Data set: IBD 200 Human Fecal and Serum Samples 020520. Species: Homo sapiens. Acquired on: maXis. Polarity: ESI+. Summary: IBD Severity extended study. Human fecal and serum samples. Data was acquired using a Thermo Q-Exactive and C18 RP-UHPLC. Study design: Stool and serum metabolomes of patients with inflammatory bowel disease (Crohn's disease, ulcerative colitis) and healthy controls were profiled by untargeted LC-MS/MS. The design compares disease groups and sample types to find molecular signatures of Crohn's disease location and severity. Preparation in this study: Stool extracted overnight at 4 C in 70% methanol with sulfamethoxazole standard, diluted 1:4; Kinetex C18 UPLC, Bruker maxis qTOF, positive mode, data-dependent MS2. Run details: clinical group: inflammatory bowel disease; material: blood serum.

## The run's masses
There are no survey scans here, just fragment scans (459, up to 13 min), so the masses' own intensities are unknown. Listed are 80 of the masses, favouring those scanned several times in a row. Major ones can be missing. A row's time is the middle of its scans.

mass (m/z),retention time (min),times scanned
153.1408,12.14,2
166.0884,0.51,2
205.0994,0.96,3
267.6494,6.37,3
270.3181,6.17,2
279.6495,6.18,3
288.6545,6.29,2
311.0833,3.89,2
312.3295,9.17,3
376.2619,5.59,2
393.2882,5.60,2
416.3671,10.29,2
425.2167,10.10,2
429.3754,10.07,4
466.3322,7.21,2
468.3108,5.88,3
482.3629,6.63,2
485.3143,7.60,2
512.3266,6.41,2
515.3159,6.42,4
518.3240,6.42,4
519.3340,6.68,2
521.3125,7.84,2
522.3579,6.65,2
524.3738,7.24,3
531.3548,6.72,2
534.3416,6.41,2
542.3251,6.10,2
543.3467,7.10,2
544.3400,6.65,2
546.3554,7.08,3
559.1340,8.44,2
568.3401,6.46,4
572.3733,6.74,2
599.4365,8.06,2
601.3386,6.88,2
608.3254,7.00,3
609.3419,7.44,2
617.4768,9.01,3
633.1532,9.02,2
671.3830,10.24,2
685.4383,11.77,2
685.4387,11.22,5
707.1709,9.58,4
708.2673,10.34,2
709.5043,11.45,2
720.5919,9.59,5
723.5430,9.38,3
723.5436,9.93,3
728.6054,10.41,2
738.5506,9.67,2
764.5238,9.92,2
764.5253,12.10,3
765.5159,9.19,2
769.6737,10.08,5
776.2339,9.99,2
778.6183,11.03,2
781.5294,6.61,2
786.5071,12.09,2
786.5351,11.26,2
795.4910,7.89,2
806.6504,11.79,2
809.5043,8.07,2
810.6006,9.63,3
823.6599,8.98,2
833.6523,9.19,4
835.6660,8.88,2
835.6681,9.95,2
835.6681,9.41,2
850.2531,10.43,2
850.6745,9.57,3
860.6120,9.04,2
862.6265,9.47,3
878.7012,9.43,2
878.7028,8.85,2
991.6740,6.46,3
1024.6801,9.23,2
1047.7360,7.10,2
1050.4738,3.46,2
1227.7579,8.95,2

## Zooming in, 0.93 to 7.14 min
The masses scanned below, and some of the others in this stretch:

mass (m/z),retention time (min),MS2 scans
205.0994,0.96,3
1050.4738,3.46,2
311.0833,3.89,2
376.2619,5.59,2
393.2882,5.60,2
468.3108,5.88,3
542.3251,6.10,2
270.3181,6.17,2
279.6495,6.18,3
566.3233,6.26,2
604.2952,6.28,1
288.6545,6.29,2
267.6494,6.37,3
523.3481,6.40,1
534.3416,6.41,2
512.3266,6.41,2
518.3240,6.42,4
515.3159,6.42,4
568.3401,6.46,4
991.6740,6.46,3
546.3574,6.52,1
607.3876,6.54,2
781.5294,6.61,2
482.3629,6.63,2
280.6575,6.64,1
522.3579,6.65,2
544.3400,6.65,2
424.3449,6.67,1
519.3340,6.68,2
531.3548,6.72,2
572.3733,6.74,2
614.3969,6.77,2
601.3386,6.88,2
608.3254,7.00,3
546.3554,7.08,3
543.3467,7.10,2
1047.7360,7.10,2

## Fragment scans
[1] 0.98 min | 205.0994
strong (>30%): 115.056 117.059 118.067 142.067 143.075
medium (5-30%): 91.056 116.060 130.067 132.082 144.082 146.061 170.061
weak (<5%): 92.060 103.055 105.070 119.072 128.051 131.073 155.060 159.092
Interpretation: C11H13N2O2+; most likely C11H12N2O2 as [M+H]+. No structure assigned. Estimated probability 0.86. Likely class: Indoles and derivatives.
Fragment ions: 170.061: C11H8NO+ loss of H2O + NH3; 159.092: C10H11N2+ loss of CH2O2; 146.061: C9H8NO+ loss of C2H5NO; 144.082: C10H10N+ loss of CH3NO2; 143.075: C10H9N+•; 142.067: C10H8N+ loss of CH5NO2; 132.082: C9H10N+ loss of C2H3NO2; 130.067: C9H8N+ loss of C2H5NO2; 118.067: C8H8N+ loss of C3H5NO2; 117.059: C8H7N+•; 115.056: C9H7+ loss of C2H6N2O2; 103.055: C8H7+ loss of C3H6N2O2
Chance of each structure for C11H12N2O2 [M+H]+: Tryptophan, NC(Cc1c[nH]c2ccccc12)C(=O)O: 16%; something else: 84%

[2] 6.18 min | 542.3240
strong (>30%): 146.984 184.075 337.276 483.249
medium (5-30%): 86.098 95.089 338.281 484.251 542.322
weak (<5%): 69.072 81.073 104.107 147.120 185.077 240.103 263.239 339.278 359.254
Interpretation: C26H50NNaO7P+; most likely C26H50NO7P as [M+Na]+. No structure assigned. Estimated probability 0.95. Likely class: Glycerophospholipids.
Fragment ions: 542.322: precursor; 483.249: C23H41NaO7P+ loss of C3H9N; 146.984: C2H5NaO4P+; 104.107: C5H14NO+; 86.098: C5H12N+

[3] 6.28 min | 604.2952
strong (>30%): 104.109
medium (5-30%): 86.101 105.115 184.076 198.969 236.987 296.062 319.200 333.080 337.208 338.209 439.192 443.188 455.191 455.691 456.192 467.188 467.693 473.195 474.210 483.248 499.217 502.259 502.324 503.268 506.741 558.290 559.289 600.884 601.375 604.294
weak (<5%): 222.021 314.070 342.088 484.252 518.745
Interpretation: Mass differences fit CH2O2 to 558.290. Small ions: 105.115 C3H13N4+, 104.109 C5H14NO+. Often a marker: 104.109 (choline); isomers are possible.

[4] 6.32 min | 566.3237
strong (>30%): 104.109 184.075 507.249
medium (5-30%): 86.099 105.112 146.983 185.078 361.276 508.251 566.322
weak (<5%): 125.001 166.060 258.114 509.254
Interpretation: Composition C28H50NNaO7P+; not identified further. Estimated probability 1.00. Likely class: Glycerophospholipids.
Fragment ions: 566.322: precursor; 507.249: C25H41NaO7P+ loss of C3H9N; 361.276: C23H37O3+; 146.983: C2H5NaO4P+; 104.109: C5H14NO+

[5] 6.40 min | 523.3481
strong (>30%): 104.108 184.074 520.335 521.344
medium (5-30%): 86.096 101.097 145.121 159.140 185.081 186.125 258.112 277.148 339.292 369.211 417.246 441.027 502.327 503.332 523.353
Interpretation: Small ions: 159.140 C9H19O2+, 104.108 C5H14NO+, 101.097 C6H13O+. Often a marker: 104.108 (choline); isomers are possible.

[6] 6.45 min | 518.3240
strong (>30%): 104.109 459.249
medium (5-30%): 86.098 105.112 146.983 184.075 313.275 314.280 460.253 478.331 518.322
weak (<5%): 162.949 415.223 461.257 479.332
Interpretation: LPC 16:0, C24H50NO7P, [M+Na]+ (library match). (lysophosphatidylcholine).
Fragment ions: 518.322: precursor; 459.249: C21H41NaO7P+ loss of C3H9N; 415.223: C19H37NaO6P+ loss of C5H13NO; 313.275: C19H37O3+; 146.983: C2H5NaO4P+; 104.109: C5H14NO+

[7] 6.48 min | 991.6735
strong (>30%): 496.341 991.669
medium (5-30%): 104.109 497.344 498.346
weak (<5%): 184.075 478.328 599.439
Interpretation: Comes out with scan 6, and together they fit one molecule, C24H50NO7P, as [M+Na]+ there and [2M+H]+ here. So this ion is probably C48H101N2O14P2+.
Fragment ions: 991.669: precursor; 184.075: C5H15NO4P+; 104.109: C5H14NO+

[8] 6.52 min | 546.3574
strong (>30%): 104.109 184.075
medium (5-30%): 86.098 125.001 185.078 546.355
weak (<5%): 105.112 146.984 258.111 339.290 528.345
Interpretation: Composition C28H53NO7P+; not identified further. Estimated probability 1.00. Likely class: Glycerophospholipids.
Fragment ions: 546.355: precursor; 184.075: C5H15NO4P+; 125.001: C2H6O4P+; 104.109: C5H14NO+; 86.098: C5H12N+

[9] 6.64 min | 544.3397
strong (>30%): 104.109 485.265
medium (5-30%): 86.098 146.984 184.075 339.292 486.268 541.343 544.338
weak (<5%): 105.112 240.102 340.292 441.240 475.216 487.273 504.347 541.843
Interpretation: Composition C26H52NNaO7P+; not identified further. Estimated probability 1.00. Likely class: Glycerophospholipids.
Fragment ions: 544.338: precursor; 485.265: C23H43NaO7P+ loss of C3H9N; 339.292: C21H39O3+; 146.984: C2H5NaO4P+

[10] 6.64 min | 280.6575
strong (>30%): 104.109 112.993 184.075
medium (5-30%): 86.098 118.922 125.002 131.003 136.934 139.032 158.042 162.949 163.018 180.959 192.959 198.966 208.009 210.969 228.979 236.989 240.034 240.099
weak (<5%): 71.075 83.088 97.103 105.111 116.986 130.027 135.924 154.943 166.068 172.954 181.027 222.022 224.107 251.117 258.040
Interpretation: Likely inorganic or metal-containing ion. Estimated probability 0.80.

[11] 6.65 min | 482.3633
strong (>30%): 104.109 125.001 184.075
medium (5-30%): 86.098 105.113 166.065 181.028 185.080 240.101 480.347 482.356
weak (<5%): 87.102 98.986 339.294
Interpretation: Tentative: LPC O-16:0 (C24H52NO6P, [M+H]+). Class: ether lysophosphatidylcholine.
Fragment ions: 184.075: C5H15NO4P+; 166.065: C5H13NO3P+; 125.001: C2H6O4P+; 104.109: C5H14NO+

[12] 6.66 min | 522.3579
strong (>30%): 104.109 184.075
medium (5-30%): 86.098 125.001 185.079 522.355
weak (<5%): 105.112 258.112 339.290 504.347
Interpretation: Lipid: LPC 18:1 (C26H52NO7P, [M+H]+). The chain is known only by its carbons and double bonds.
Fragment ions: 522.355: precursor; 504.347: C26H51NO6P+ loss of H2O; 184.075: C5H15NO4P+; 125.001: C2H6O4P+; 104.109: C5H14NO+; 86.098: C5H12N+

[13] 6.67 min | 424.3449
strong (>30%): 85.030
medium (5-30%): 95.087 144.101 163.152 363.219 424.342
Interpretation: Composition C25H46NO4+; not identified further. Estimated probability 0.99. Likely class: Fatty Acyls.
Fragment ions: 424.342: precursor; 95.087: C7H11+; 85.030: C4H5O2+

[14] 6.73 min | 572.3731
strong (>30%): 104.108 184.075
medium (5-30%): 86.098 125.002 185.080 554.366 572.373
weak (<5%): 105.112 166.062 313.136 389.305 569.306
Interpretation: Fragments are those of a lysophosphatidylcholine. Mass fits LPC 22:4, C30H54NO7P, as [M+H]+.
Fragment ions: 572.373: precursor; 554.366: C30H53NO6P+ loss of H2O; 184.075: C5H15NO4P+; 125.002: C2H6O4P+; 104.108: C5H14NO+

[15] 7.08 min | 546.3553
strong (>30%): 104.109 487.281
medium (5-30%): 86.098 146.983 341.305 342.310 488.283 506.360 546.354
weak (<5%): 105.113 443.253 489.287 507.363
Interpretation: Ion formula probably C28H53NO7P+. This scan alone may not settle the call.

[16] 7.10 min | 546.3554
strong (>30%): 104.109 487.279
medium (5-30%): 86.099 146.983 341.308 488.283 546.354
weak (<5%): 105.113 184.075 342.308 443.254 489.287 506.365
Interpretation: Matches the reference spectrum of LPC 18:0: C26H54NO7P, ion [M+Na]+. Compound class: lysophosphatidylcholine.
Fragment ions: 546.354: precursor; 341.308: C21H41O3+; 146.983: C2H5NaO4P+; 104.109: C5H14NO+

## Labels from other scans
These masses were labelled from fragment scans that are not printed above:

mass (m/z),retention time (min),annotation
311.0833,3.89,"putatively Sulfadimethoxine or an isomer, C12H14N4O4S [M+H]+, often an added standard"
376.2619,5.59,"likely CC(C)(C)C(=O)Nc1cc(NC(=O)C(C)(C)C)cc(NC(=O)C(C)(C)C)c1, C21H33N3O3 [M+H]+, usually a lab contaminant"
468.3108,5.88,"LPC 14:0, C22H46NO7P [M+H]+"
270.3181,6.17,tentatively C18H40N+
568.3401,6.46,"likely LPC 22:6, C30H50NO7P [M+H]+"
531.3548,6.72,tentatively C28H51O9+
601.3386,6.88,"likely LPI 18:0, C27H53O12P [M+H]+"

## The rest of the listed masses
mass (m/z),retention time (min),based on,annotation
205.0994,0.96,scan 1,probably C11H12N2O2 [M+H]+
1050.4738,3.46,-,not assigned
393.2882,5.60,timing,"probably [M+NH4]+ of the molecule that gives 376.2619 (C21H33N3O3), usually a lab contaminant"
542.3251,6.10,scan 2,probably C26H50NO7P [M+Na]+
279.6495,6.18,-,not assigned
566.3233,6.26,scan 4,C28H50NNaO7P+
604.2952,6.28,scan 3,not assigned
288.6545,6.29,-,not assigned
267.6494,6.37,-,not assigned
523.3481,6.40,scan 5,not assigned
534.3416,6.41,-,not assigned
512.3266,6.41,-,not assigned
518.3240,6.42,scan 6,"putatively LPC 16:0, C24H50NO7P [M+Na]+"
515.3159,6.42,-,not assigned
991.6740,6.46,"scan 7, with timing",probably [2M+H]+ of the molecule that gives 518.3240 (putatively LPC 16:0)
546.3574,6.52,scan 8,C28H53NO7P+
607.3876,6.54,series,"likely a PEG-type polymer or detergent, in a series 44.026 Da apart in neutral mass"
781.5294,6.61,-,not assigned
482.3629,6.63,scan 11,"tentatively LPC O-16:0 or an isomer, C24H52NO6P [M+H]+"
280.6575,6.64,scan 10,probably an inorganic or metal-containing ion
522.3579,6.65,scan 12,"LPC 18:1, C26H52NO7P [M+H]+"
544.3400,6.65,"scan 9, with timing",probably [M+Na]+ of the molecule that gives 522.3579 (LPC 18:1)
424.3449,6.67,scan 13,C25H46NO4+
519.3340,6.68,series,"likely a PEG-type polymer or detergent, in a series 44.026 Da apart in neutral mass"
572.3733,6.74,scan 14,"LPC 22:4, C30H54NO7P [M+H]+"
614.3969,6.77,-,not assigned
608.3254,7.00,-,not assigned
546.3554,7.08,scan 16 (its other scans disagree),"putatively LPC 18:0, C26H54NO7P [M+Na]+"
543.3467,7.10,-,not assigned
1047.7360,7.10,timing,probably [2M+H]+ of the molecule that gives 546.3554 (putatively LPC 18:0)

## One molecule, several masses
- At 5.59 min, 2 masses probably come from one molecule, likely CC(C)(C)C(=O)Nc1cc(NC(=O)C(C)(C)C)cc(NC(=O)C(C)(C)C)c1 (C21H33N3O3), usually a lab contaminant: 376.2619 [M+H]+ and 393.2882 [M+NH4]+.
- At 6.42 min, 2 masses probably come from one molecule, putatively LPC 16:0 (C24H50NO7P): 518.3240 [M+Na]+ and 991.6740 [2M+H]+.
- At 6.65 min, 2 masses probably come from one molecule, LPC 18:1 (C26H52NO7P): 522.3579 [M+H]+ and 544.3400 [M+Na]+.
- At 7.08 min, 2 masses probably come from one molecule, putatively LPC 18:0 (C26H54NO7P): 546.3554 [M+Na]+ and 1047.7360 [2M+H]+.